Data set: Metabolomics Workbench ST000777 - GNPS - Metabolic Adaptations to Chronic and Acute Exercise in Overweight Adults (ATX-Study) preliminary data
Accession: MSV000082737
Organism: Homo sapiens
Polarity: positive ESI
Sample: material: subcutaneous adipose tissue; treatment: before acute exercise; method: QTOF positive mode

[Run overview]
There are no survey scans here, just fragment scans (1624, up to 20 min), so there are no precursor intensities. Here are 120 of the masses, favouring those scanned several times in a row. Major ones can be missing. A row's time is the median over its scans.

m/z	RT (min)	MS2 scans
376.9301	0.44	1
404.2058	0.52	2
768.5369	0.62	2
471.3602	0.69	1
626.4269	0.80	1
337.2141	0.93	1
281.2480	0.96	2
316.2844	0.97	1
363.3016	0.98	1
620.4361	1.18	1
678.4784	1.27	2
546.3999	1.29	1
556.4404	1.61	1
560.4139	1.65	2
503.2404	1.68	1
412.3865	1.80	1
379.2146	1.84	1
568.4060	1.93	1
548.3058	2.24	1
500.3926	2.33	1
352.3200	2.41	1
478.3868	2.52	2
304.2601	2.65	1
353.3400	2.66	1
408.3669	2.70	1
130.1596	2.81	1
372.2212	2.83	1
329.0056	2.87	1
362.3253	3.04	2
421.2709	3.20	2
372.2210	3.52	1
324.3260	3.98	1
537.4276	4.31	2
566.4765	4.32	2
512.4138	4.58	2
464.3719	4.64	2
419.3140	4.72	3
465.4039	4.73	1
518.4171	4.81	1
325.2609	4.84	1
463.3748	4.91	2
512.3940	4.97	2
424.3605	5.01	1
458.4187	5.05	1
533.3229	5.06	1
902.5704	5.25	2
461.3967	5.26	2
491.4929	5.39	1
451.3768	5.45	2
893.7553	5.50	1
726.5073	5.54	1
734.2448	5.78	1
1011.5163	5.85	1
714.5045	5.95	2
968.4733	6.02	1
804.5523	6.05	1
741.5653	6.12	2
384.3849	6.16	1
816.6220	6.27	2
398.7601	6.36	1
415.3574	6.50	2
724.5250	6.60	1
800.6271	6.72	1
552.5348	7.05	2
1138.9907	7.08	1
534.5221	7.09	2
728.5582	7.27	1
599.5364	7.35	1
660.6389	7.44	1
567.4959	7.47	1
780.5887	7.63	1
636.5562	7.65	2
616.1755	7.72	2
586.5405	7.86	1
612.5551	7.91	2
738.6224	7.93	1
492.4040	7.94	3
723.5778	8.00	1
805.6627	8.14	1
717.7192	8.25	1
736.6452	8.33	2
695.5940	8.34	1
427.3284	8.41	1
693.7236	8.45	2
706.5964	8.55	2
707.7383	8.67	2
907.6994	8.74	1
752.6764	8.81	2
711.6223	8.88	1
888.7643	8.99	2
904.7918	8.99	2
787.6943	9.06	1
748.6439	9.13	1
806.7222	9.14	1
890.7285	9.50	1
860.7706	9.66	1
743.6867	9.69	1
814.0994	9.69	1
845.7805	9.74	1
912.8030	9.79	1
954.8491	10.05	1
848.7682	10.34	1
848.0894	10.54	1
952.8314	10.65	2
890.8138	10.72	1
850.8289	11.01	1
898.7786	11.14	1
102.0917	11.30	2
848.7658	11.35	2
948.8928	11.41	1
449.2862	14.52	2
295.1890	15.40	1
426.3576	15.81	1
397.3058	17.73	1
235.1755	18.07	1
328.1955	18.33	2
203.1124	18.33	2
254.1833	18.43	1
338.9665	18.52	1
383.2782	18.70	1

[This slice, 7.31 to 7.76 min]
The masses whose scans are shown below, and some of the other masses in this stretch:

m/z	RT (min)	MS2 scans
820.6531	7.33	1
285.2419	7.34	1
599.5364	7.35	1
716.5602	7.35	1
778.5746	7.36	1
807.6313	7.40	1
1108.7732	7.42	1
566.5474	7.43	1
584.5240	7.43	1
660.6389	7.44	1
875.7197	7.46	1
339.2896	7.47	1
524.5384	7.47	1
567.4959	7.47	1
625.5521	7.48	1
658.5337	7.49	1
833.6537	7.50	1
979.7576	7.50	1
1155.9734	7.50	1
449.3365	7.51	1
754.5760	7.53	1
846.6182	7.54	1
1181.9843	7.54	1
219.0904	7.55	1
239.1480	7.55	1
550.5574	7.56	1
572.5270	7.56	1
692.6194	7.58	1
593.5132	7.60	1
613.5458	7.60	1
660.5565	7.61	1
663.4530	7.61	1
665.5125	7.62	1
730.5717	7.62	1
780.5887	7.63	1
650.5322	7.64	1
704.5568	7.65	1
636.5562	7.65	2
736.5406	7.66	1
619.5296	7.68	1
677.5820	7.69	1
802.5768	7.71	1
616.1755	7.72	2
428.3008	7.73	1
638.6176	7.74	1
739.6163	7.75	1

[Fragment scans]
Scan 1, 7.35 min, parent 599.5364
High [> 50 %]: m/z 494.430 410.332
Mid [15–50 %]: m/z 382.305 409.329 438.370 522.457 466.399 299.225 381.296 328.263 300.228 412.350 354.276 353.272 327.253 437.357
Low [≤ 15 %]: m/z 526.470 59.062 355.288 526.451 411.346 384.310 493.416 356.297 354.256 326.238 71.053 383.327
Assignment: Tentative composition C35H71N2O5+. Another ion of the same compound would help confirm this.
Peak formulas, by exact mass:
- m/z 59.062 C2H7N2+
- m/z 327.253 C19H35O4+
- m/z 328.263 C22H34NO+
- m/z 383.327 C22H43N2O3+
- m/z 411.346 C25H47O4+
- m/z 522.457 C32H60NO4+
- m/z 526.451 C31H60NO5+ (loss of C4H11N)

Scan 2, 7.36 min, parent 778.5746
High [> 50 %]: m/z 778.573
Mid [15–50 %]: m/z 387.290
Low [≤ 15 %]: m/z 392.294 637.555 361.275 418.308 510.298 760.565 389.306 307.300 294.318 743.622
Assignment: A weak lead: PE O-40:6, C45H80NO7P, [M+H]+.
Peak formulas, by exact mass:
- m/z 361.275 C23H37O3+
- m/z 387.290 C25H39O3+
- m/z 389.306 C25H41O3+
- m/z 510.298 C27H45NO6P+
- m/z 760.565 C45H79NO6P+ (loss of H2O)
- m/z 778.573 precursor

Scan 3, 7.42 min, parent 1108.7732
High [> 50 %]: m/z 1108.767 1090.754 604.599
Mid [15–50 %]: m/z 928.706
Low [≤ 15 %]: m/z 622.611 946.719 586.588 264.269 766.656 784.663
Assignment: C58H110NO18+; most likely C58H109NO18 as [M+H]+. No structure assigned. Likely class: Sphingolipids.
Chance of each structure for C58H109NO18 [M+H]+:
- 0.14 CCCCCCCCCCCCCC=CC(O)C(COC1OC(COC2OC(CO)C(OC3OC(CO)C(O)C(O)C3O)C(O)C2O)C(O)C(O)C1O)NC(=O)CCCCCCCCCCCCCCCCCCCCC
- 0.09 CCCCCCCCCCCCCC=CC(O)C(COC1OC(CO)C(OC2OC(CO)C(OC3OC(CO)C(O)C(O)C3O)C(O)C2O)C(O)C1O)NC(=O)CCCCCCCCCCCCCCCCCCCCC
- 0.05 CCCCCCCCCCCCCCCCCCCCCCCCCCCCCCCCCC=CC(O)C(COC1OC(CO)C(OC2OC(CO)C(OC3OC(CO)C(O)C(O)C3O)C(O)C2O)C(O)C1O)NC(C)=O
- 0.04 iGb3Cer d18:1/22:0, CCCCCCCCCCCCCC=CC(O)C(COC1OC(CO)C(OC2OC(CO)C(O)C(OC3OC(CO)C(O)C(O)C3O)C2O)C(O)C1O)NC(=O)CCCCCCCCCCCCCCCCCCCCC
- 0.68 not listed
Peak formulas, by exact mass:
- m/z 264.269 C18H34N+
- m/z 622.611 C40H80NO3+
- m/z 766.656 C46H88NO7+
- m/z 928.706 C52H98NO12+
- m/z 946.719 C52H100NO13+
- m/z 1090.754 C58H108NO17+ (loss of H2O)
- m/z 1108.767 precursor

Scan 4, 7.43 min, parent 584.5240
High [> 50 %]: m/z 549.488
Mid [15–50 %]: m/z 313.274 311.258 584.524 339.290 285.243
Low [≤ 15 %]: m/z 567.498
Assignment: Fragments are those of a diacylglycerol. Mass fits DG 32:1, C35H66O5, as [M+NH4]+.
Peak formulas, by exact mass:
- m/z 285.243 C17H33O3+
- m/z 311.258 C19H35O3+
- m/z 313.274 C19H37O3+
- m/z 339.290 C21H39O3+
- m/z 549.488 C35H65O4+ (loss of H2O + NH3)
- m/z 567.498 C35H67O5+ (loss of NH3)
- m/z 584.524 precursor

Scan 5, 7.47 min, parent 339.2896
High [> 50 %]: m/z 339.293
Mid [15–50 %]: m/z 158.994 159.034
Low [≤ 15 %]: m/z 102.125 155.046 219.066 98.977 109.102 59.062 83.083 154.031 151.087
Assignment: Tentative composition C21H39O3+. Possibly formed in the source.

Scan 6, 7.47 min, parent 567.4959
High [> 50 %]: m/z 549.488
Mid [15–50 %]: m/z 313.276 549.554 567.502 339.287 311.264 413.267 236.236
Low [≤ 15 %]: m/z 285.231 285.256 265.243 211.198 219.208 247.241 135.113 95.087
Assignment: Elutes with scan 4, and the two masses fit one molecule, C35H66O5, as [M+NH4]+ there and [M+H]+ here. The ion is then C35H67O5+.
Peak formulas, by exact mass:
- m/z 247.241 C18H31+
- m/z 285.256 C21H33+
- m/z 313.276 C19H37O3+
- m/z 339.287 C21H39O3+
- m/z 549.488 C35H65O4+ (loss of H2O)
- m/z 567.502 precursor

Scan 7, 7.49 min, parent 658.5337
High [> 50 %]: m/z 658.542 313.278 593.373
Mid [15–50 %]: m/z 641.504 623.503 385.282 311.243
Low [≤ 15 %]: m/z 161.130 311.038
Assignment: Tentative composition C41H72NO5+. This scan alone may not settle the call.
Peak formulas, by exact mass:
- m/z 623.503 C41H67O4+ (loss of H2O + NH3)
- m/z 658.542 precursor

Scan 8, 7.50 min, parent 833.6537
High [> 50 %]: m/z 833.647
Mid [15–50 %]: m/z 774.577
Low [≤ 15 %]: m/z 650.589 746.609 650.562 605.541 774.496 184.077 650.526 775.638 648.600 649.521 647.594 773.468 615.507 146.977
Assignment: C47H91N2NaO6P+; most likely C47H91N2O6P as [M+Na]+. No structure assigned.
Peak formulas, by exact mass:
- m/z 184.077 C12H10NO+
- m/z 774.577 C44H82NNaO6P+ (loss of C3H9N)
- m/z 775.638 C46H89NaO5P+ (loss of CH2N2O)
- m/z 833.647 precursor

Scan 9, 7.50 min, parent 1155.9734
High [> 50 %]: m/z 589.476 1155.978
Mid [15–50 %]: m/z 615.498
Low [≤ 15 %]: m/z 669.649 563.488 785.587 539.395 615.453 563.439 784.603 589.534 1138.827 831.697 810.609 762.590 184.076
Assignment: Appears at about the same time as scan 4, and the two masses fit one molecule, C35H66O5, as [M+NH4]+ there and [2M+Na]+ here. That would make the ion C70H132NaO10+.

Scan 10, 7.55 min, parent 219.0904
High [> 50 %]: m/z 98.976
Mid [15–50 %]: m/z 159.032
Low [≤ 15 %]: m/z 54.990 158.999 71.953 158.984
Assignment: Reads as metal adduct ion.

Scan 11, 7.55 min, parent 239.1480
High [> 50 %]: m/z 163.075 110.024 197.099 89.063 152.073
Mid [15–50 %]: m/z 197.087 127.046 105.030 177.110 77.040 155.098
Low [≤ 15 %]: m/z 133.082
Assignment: Fragments with one fitting formula: 77.040 C6H5+. No confident formula. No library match.

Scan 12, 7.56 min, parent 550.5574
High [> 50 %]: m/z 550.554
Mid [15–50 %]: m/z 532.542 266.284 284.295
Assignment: C36H72NO2+; most likely C36H71NO2 as [M+H]+. No structure assigned.
Chance of each structure for C36H71NO2 [M+H]+:
- 0.06 N-[(E,2S,3R)-3-hydroxyoctadec-4-en-2-yl]octadecanamide, CCCCCCCCCCCCCC=CC(O)C(C)NC(=O)CCCCCCCCCCCCCCCCC
- 0.94 not listed
Peak formulas, by exact mass:
- m/z 266.284 C18H36N+
- m/z 284.295 C18H38NO+
- m/z 532.542 C36H70NO+ (loss of H2O)
- m/z 550.554 precursor

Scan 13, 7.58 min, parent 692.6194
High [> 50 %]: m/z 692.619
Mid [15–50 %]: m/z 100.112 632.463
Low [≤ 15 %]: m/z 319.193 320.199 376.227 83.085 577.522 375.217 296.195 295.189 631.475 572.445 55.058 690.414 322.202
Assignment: C43H82NO5+; most likely C43H81NO5 as [M+H]+. No structure assigned. This scan alone may not settle the call.
Peak formulas, by exact mass:
- m/z 83.085 C6H11+
- m/z 100.112 C6H14N+
- m/z 577.522 C37H69O4+
- m/z 692.619 precursor

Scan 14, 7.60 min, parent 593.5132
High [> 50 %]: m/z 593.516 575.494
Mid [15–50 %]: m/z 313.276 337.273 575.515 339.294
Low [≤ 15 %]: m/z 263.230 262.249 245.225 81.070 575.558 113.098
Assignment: The ion is C37H69O5+. This scan alone may not settle the call.

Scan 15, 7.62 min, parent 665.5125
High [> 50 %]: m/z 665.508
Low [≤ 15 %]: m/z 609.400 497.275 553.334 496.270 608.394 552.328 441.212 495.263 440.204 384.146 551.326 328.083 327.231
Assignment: The ion is C41H70NaO5+. Another ion of the same compound would help confirm this.

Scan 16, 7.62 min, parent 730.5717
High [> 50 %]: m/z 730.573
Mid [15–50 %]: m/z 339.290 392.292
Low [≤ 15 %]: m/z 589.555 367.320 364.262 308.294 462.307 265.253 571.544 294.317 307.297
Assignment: Comes out with scan 13, and the two masses fit one molecule, C43H81NO5, as [M+H]+ there and [M+K]+ here. Without that clue: A weak lead: PE O-36:2, C41H80NO7P, [M+H]+.
Peak formulas, by exact mass:
- m/z 265.253 C18H33O+
- m/z 294.317 C20H40N+
- m/z 308.294 C20H38NO+
- m/z 339.290 C21H39O3+
- m/z 367.320 C23H43O3+
- m/z 571.544 C39H71O2+
- m/z 589.555 C39H73O3+
- m/z 730.573 precursor

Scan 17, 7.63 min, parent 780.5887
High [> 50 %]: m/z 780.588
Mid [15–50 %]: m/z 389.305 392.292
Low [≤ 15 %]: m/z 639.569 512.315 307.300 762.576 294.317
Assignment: A weak lead: PE O-40:5, C45H82NO7P, [M+H]+.
Peak formulas, by exact mass:
- m/z 389.305 C25H41O3+
- m/z 392.292 C20H43NO4P+
- m/z 512.315 C27H47NO6P+
- m/z 639.569 C43H75O3+
- m/z 780.588 precursor

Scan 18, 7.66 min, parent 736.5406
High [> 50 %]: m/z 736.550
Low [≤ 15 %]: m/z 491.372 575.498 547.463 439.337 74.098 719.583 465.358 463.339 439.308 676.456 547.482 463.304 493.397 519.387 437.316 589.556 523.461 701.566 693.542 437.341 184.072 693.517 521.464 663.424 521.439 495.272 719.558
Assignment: Precursor loses HNCO to 693.542. Fragments with one fitting formula: 74.098 C4H12N+. No confident formula. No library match.

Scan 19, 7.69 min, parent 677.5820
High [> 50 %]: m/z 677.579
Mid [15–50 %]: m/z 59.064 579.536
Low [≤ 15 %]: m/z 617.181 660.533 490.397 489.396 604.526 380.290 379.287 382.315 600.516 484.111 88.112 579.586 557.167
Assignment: The ion is C41H77N2O5+. Another ion of the same compound would help confirm this.

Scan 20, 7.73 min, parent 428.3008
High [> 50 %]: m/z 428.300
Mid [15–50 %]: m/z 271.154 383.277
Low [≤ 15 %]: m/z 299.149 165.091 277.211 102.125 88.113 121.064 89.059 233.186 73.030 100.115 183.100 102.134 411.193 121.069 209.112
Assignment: Tentative formulas, best first: C23H42NO6+ 0.55. If C23H42NO6+: peaks explained: 383.277 C22H39O5+, 299.149 C15H23O6+, 271.154 C14H23O5+, 165.091 C10H13O2+, 121.064 C8H9O+, 73.030 C3H5O2+. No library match.

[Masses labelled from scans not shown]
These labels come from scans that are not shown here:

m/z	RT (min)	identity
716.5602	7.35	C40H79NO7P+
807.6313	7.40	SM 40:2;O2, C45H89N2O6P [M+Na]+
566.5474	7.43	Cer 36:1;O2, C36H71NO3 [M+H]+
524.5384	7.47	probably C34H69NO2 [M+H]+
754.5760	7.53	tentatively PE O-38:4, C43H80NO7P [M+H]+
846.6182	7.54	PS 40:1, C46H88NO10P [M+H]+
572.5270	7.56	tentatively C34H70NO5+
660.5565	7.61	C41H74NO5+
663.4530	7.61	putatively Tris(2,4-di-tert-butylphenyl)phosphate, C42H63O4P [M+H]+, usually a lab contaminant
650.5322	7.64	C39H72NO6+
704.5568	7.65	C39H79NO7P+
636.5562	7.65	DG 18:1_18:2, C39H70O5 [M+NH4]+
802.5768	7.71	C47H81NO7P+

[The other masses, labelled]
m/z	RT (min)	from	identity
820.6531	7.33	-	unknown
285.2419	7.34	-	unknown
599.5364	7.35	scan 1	tentatively C35H71N2O5+
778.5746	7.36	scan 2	tentatively PE O-40:6, C45H80NO7P [M+H]+
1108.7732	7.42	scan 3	probably C58H109NO18 [M+H]+
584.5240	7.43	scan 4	DG 32:1, C35H66O5 [M+NH4]+
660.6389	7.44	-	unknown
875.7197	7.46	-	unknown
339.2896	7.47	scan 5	tentatively C21H39O3+
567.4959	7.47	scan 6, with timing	probably [M+H]+ of the molecule that gives 584.5240 (DG 32:1)
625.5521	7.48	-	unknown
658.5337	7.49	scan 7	tentatively C41H72NO5+
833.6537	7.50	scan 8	probably C47H91N2O6P [M+Na]+
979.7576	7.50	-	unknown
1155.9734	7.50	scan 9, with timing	probably [2M+Na]+ of the molecule that gives 584.5240 (DG 32:1)
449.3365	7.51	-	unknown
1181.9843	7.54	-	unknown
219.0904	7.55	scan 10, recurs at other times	probably a metal adduct ion (perhaps background, or a peak's tail)
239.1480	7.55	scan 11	unknown
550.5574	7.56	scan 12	probably C36H71NO2 [M+H]+
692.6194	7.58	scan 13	probably C43H81NO5 [M+H]+
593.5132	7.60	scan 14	probably C37H69O5+
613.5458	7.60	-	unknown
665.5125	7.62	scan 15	probably C41H70NaO5+
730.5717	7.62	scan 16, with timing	tentatively PE O-36:2, C41H80NO7P [M+H]+, though it may just be [M+K]+ of the molecule that gives 692.6194 (C43H81NO5)
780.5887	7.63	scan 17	tentatively PE O-40:5, C45H82NO7P [M+H]+
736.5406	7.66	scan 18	unknown
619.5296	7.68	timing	probably [M+H]+ of the molecule that gives 636.5562 (DG 18:1_18:2)
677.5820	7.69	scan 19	probably C41H77N2O5+
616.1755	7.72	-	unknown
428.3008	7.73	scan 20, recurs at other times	unknown (perhaps background, or a peak's tail)
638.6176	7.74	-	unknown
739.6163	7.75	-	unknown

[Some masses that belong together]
- At 7.43 min, 3 masses probably come from one molecule, DG 32:1 (C35H66O5): 584.5240 [M+NH4]+, 567.4959 [M+H]+ and 1155.9734 [2M+Na]+.
- At 7.65 min, 2 masses probably come from one molecule, DG 18:1_18:2 (C39H70O5): 636.5562 [M+NH4]+ and 619.5296 [M+H]+.